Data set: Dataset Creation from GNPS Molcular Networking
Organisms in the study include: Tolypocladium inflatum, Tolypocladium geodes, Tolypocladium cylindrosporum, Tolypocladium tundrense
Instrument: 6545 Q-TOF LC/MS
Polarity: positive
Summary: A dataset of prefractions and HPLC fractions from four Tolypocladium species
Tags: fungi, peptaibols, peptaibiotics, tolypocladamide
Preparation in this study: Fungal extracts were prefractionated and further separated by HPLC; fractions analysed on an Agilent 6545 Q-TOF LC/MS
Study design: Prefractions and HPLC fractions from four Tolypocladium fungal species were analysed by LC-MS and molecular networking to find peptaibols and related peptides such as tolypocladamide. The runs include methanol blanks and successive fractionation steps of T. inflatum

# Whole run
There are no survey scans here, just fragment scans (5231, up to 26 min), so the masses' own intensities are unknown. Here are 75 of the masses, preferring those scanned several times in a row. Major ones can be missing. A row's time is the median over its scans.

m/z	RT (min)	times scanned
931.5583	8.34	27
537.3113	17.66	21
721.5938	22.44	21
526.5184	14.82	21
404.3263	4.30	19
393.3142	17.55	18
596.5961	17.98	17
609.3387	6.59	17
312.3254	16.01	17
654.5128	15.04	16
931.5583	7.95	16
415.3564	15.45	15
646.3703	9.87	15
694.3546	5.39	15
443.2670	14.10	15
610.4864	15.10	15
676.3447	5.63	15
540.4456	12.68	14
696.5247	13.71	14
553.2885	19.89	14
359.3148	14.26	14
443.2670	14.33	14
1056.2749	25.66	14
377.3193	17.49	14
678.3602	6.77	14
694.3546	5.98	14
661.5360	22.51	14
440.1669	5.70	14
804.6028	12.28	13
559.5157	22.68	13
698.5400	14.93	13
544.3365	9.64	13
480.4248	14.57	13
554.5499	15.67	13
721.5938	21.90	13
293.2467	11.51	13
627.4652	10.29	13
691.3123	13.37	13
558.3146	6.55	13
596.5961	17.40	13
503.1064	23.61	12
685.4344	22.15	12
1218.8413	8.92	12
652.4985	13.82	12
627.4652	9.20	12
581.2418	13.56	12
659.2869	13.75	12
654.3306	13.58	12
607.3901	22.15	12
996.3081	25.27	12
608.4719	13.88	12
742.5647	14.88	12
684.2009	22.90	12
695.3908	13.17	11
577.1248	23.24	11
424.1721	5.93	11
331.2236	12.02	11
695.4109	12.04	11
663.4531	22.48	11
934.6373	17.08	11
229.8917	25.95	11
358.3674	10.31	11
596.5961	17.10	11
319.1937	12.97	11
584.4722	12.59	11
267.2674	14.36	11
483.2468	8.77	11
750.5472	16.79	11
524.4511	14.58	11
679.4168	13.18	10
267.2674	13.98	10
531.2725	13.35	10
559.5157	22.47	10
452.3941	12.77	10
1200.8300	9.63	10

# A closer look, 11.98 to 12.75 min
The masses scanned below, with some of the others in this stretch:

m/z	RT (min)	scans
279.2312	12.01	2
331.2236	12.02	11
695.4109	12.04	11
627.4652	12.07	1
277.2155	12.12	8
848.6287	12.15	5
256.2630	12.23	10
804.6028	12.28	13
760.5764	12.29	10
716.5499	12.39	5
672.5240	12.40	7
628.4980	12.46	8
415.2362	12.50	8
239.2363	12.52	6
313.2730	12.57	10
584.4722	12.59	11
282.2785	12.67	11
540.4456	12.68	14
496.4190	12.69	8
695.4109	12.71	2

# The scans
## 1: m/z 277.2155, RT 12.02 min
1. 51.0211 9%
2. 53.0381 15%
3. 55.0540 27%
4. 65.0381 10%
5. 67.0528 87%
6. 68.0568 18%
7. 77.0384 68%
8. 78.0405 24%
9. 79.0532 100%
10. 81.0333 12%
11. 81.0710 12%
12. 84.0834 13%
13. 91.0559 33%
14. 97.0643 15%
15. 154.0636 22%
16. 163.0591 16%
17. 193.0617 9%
Composition C18H29O2+; not identified further. This scan alone may not settle the call. (p = 0.97).
Peaks: 97.0643: C6H9O+; 81.0333: C5H5O+; 79.0532: C6H7+; 77.0384: C6H5+; 65.0381: C5H5+; 55.0540: C4H7+; 53.0381: C4H5+

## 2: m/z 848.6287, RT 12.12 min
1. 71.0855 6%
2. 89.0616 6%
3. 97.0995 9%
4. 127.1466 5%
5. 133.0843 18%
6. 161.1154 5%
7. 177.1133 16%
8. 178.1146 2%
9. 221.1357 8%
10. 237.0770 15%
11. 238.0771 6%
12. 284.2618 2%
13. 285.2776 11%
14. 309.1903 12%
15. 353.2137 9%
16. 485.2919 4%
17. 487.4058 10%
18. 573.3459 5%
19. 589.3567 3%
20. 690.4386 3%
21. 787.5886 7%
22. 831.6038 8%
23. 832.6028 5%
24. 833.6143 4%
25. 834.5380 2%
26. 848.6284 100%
Ion formula probably C42H90NO15+. This scan alone may not settle the call.

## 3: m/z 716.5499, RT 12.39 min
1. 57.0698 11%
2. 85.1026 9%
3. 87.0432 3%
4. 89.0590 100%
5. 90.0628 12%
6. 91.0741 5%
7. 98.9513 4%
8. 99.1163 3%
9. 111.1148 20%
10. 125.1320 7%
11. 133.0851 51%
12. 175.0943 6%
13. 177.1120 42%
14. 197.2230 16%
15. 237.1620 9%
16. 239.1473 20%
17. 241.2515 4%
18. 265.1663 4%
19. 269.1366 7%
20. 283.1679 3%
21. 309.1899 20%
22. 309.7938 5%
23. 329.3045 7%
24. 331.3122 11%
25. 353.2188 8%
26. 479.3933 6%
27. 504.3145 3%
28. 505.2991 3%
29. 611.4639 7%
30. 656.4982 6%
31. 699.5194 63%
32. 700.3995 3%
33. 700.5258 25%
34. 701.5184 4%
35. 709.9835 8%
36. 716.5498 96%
Ion C36H78NO12+, likely [M+NH4]+ of C36H74O12; structure open. (p = 0.75).
Possible structures for C36H74O12 [M+NH4]+ (probability): CCCCCCCCCCCCCCOCCOCCOCCOCCOCCOCCOCCOCCOCCOCCOCCO: 17%; not listed: 83%
Peaks: 716.5498: precursor; 479.3933: C26H55O7+; 329.3045: C20H41O3+; 309.1899: C14H29O7+; 269.1366: C14H21O5+; 239.1473: C10H23O6+; 237.1620: C18H21+; 177.1120: C8H17O4+; 133.0851: C6H13O3+; 125.1320: C9H17+; 89.0590: C4H9O2+; 57.0698: C4H9+

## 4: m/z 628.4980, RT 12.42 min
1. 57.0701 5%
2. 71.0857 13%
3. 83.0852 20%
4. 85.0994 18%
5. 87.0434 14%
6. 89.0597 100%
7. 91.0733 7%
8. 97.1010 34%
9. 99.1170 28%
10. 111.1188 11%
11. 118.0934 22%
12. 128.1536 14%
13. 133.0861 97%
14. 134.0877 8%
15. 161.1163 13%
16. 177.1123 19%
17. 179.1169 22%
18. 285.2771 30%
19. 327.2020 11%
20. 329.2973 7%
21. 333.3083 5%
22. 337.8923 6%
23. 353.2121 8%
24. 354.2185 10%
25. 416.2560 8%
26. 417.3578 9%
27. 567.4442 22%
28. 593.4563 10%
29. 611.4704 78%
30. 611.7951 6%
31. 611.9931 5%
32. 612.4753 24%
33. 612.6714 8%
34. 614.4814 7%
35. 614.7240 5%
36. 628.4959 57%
Ion C32H70NO10+, likely [M+NH4]+ of C32H66O10; structure open. (p = 0.99). Class: Organooxygen compounds.
Possible structures for C32H66O10 [M+NH4]+ (probability): CCCCCCCCCCCCCCOCCOCCOCCOCCOCCOCCOCCOCCOCCO: 42%; not listed: 58%
Peaks: 628.4959: precursor; 611.4704: C32H67O10+; 567.4442: C30H63O9+; 327.2020: C14H31O8+; 285.2771: C18H37O2+; 177.1123: C8H17O4+; 161.1163: C8H17O3+; 133.0861: C6H13O3+; 99.1170: C7H15+; 97.1010: C7H13+; 89.0597: C4H9O2+; 87.0434: C4H7O2+; 83.0852: C6H11+; 71.0857: C5H11+; 57.0701: C4H9+

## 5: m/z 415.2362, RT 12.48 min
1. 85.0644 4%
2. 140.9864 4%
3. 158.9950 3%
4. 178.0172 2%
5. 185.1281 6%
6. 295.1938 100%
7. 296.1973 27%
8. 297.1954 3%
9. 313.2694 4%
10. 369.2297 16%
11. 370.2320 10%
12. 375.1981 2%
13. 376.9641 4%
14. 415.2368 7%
Neutral losses: CH2O2 to 369.2297. Ranked ion formulas (unconfirmed): C19H35N4O4S+ 0.10.

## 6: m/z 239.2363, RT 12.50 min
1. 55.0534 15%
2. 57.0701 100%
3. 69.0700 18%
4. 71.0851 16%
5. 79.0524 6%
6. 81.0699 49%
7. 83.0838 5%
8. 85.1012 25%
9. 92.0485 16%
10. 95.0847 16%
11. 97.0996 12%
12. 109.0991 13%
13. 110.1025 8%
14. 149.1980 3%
Composition C16H31O+; not identified further. (p = 1.00). Class: Fatty Acyls.
Peaks: 95.0847: C7H11+; 85.1012: C6H13+; 81.0699: C6H9+; 71.0851: C5H11+; 69.0700: C5H9+; 57.0701: C4H9+; 55.0534: C4H7+

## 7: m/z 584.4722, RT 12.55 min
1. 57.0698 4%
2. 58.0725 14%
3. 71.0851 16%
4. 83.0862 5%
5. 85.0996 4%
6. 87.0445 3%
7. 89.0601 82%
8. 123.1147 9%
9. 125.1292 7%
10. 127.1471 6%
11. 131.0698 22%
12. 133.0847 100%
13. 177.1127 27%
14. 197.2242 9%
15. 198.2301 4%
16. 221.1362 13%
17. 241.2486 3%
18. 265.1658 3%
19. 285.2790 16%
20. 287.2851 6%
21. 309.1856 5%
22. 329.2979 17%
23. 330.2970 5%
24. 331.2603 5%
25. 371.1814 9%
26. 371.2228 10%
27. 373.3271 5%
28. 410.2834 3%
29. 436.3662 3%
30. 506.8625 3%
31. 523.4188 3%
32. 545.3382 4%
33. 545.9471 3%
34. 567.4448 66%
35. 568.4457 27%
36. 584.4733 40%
Ion C30H66NO9+, likely [M+NH4]+ of C30H62O9; structure open. (p = 0.91). Class: Organooxygen compounds.
Possible structures for C30H62O9 [M+NH4]+ (probability): CCCCCCCCCCCCCCOCCOCCOCCOCCOCCOCCOCCOCCO: 51%; not listed: 49%
Peaks: 584.4733: precursor; 567.4448: C30H63O9+; 285.2790: C18H37O2+; 177.1127: C8H17O4+; 133.0847: C6H13O3+; 131.0698: C6H11O3+; 127.1471: C9H19+; 89.0601: C4H9O2+; 83.0862: C6H11+; 71.0851: C5H11+; 57.0698: C4H9+

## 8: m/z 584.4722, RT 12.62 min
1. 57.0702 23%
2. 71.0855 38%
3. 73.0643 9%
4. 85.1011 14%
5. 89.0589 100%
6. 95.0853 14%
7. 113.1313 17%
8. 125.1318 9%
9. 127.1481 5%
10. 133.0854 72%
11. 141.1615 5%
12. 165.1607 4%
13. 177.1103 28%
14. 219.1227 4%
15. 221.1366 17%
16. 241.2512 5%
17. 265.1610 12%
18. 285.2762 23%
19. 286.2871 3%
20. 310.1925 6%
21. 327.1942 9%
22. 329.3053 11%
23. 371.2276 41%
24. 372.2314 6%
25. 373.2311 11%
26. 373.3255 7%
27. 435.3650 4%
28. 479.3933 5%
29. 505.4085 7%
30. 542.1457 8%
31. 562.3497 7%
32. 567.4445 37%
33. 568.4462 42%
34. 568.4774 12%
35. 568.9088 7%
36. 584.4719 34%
Tentatively CCCCCCCCCCCCCCOCCOCCOCCOCCOCCOCCOCCOCCO or a related isomer (C30H62O9, [M+NH4]+). (p = 0.65). Class: Organooxygen compounds.
Peaks: 584.4719: precursor; 567.4445: C30H63O9+; 505.4085: C28H57O7+; 479.3933: C26H55O7+; 371.2276: C16H35O9+; 241.2512: C16H33O+; 221.1366: C10H21O5+; 219.1227: C10H19O5+; 133.0854: C6H13O3+; 127.1481: C9H19+; 125.1318: C9H17+; 95.0853: C7H11+; 89.0589: C4H9O2+; 85.1011: C6H13+; 73.0643: C4H9O+; 71.0855: C5H11+; 57.0702: C4H9+

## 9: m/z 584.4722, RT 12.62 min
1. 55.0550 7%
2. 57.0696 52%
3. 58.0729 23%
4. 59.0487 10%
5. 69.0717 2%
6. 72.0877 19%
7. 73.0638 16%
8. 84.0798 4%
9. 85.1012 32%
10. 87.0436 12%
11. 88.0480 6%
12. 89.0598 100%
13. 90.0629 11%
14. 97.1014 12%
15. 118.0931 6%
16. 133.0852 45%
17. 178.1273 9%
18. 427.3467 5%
Tentatively CCCCCCCCCCCCCCOCCOCCOCCOCCOCCOCCOCCOCCO or a related isomer (C30H62O9, [M+NH4]+). (p = 0.57). Class: Organooxygen compounds.
Peaks: 133.0852: C6H13O3+; 97.1014: C7H13+; 89.0598: C4H9O2+; 87.0436: C4H7O2+; 85.1012: C6H13+; 73.0638: C4H9O+; 59.0487: C3H7O+; 57.0696: C4H9+; 55.0550: C4H7+

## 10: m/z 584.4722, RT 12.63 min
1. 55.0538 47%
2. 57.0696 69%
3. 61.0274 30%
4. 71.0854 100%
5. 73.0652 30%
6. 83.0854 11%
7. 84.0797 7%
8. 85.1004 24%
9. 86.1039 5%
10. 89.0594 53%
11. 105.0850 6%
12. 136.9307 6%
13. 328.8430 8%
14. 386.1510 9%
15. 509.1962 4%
Ion C30H66NO9+, likely [M+NH4]+ of C30H62O9; structure open. (p = 0.84). Class: Organooxygen compounds.
Possible structures for C30H62O9 [M+NH4]+ (probability): CCCCCCCCCCCCCCOCCOCCOCCOCCOCCOCCOCCOCCO: 49%; CCCCCCCCCCCCOCCOCCOCCOCCOCCOCCOCCOCCOCC: 6%; CCCCCCCCCCCCOCC(C)OCC(C)OCCOCCOCCOCCOCCOCCO: 4%; not listed: 41%
Peaks: 89.0594: C4H9O2+; 85.1004: C6H13+; 83.0854: C6H11+; 73.0652: C4H9O+; 71.0854: C5H11+; 61.0274: C2H5O2+; 57.0696: C4H9+; 55.0538: C4H7+

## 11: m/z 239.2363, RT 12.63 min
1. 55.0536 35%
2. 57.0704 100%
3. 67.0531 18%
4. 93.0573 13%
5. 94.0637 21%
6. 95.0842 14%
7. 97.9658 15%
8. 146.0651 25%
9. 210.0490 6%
Composition C16H31O+; not identified further. (p = 0.98). Class: Fatty Acyls. This scan alone may not settle the call.
Possible structures for C16H32O2 [M+H-H2O]+ (probability): Palmitic acid, CCCCCCCCCCCCCCCC(=O)O: 12%; CCCCCCCCCCCC(=O)CCC(C)O (in silico): 6%; 1-hydroxyhexadecan-4-one, CCCCCCCCCCCCC(=O)CCCO: 6%; 1-hydroxyhexadecan-5-one, CCCCCCCCCCCC(=O)CCCCO: 5%; CCCCCCCCCCCCC(=O)CC(C)O (in silico): 3%; not listed: 68%
Peaks: 57.0704: C4H9+; 55.0536: C4H7+

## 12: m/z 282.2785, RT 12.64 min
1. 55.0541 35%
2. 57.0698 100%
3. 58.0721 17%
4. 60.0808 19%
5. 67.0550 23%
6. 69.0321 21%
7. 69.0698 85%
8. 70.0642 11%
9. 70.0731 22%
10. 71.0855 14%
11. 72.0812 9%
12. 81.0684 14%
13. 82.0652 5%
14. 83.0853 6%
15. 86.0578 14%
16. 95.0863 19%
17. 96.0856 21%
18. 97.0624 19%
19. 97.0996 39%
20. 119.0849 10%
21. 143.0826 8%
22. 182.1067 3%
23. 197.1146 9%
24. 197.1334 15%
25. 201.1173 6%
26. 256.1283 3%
Ion C18H36NO+, likely [M+H]+ of C18H35NO; structure open. (p = 0.73).
Peaks: 119.0849: C9H11+; 95.0863: C7H11+; 83.0853: C6H11+; 82.0652: C5H8N+; 72.0812: C4H10N+; 71.0855: C5H11+; 70.0642: C4H8N+; 69.0698: C5H9+; 67.0550: C5H7+; 60.0808: C3H10N+; 57.0698: C4H9+; 55.0541: C4H7+

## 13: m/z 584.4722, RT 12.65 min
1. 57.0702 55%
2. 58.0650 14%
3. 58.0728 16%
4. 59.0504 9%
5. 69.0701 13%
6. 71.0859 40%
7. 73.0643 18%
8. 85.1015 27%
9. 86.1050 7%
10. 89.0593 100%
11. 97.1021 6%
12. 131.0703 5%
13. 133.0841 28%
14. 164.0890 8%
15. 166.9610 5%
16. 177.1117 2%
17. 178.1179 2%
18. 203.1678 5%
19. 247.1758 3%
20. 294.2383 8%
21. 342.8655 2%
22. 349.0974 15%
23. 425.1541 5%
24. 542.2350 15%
Tentatively CCCCCCCCCCCCCCOCCOCCOCCOCCOCCOCCOCCOCCO or a related isomer (C30H62O9, [M+NH4]+). (p = 0.57). Class: Organooxygen compounds.
Peaks: 131.0703: C6H11O3+; 89.0593: C4H9O2+; 85.1015: C6H13+; 73.0643: C4H9O+; 71.0859: C5H11+; 69.0701: C5H9+; 57.0702: C4H9+

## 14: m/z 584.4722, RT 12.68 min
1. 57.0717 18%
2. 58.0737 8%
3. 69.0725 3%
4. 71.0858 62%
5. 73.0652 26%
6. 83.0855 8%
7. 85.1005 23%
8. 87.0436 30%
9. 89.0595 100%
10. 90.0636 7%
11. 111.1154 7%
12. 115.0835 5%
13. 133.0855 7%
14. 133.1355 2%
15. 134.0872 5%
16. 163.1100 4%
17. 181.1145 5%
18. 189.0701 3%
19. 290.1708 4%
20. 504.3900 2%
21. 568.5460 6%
Tentatively CCCCCCCCCCCCCCOCCOCCOCCOCCOCCOCCOCCOCCO or a related isomer (C30H62O9, [M+NH4]+). (p = 0.57). Class: Organooxygen compounds.
Peaks: 133.0855: C6H13O3+; 89.0595: C4H9O2+; 87.0436: C4H7O2+; 85.1005: C6H13+; 83.0855: C6H11+; 73.0652: C4H9O+; 71.0858: C5H11+

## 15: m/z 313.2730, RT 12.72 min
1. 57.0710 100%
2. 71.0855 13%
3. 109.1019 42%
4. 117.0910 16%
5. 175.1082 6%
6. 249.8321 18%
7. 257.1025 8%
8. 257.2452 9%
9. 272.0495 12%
Ion formula probably C19H37O3+. May be an in-source fragment.

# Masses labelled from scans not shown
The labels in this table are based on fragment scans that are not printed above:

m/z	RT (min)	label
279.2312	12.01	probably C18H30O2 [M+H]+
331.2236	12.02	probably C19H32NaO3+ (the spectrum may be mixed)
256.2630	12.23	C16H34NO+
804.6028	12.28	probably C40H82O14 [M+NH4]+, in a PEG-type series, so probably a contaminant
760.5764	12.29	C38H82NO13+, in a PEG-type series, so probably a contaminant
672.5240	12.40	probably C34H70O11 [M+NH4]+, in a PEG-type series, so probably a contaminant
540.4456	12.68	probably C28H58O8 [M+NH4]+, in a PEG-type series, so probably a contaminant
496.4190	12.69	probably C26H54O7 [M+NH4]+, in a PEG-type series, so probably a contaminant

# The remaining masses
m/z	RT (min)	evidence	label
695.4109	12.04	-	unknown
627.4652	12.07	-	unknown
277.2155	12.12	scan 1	probably C18H29O2+
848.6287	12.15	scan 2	tentatively C42H90NO15+, in a PEG-type series, so probably a contaminant
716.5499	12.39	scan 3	probably C36H74O12 [M+NH4]+, in a PEG-type series, so probably a contaminant
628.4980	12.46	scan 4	probably C32H66O10 [M+NH4]+, in a PEG-type series, so probably a contaminant
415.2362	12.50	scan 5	unknown
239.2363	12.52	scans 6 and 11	C16H31O+
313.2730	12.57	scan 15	tentatively C19H37O3+
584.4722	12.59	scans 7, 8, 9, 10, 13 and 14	tentatively CCCCCCCCCCCCCCOCCOCCOCCOCCOCCOCCOCCOCCO or an isomer, C30H62O9 [M+NH4]+, usually a lab contaminant
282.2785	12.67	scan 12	probably C18H35NO [M+H]+
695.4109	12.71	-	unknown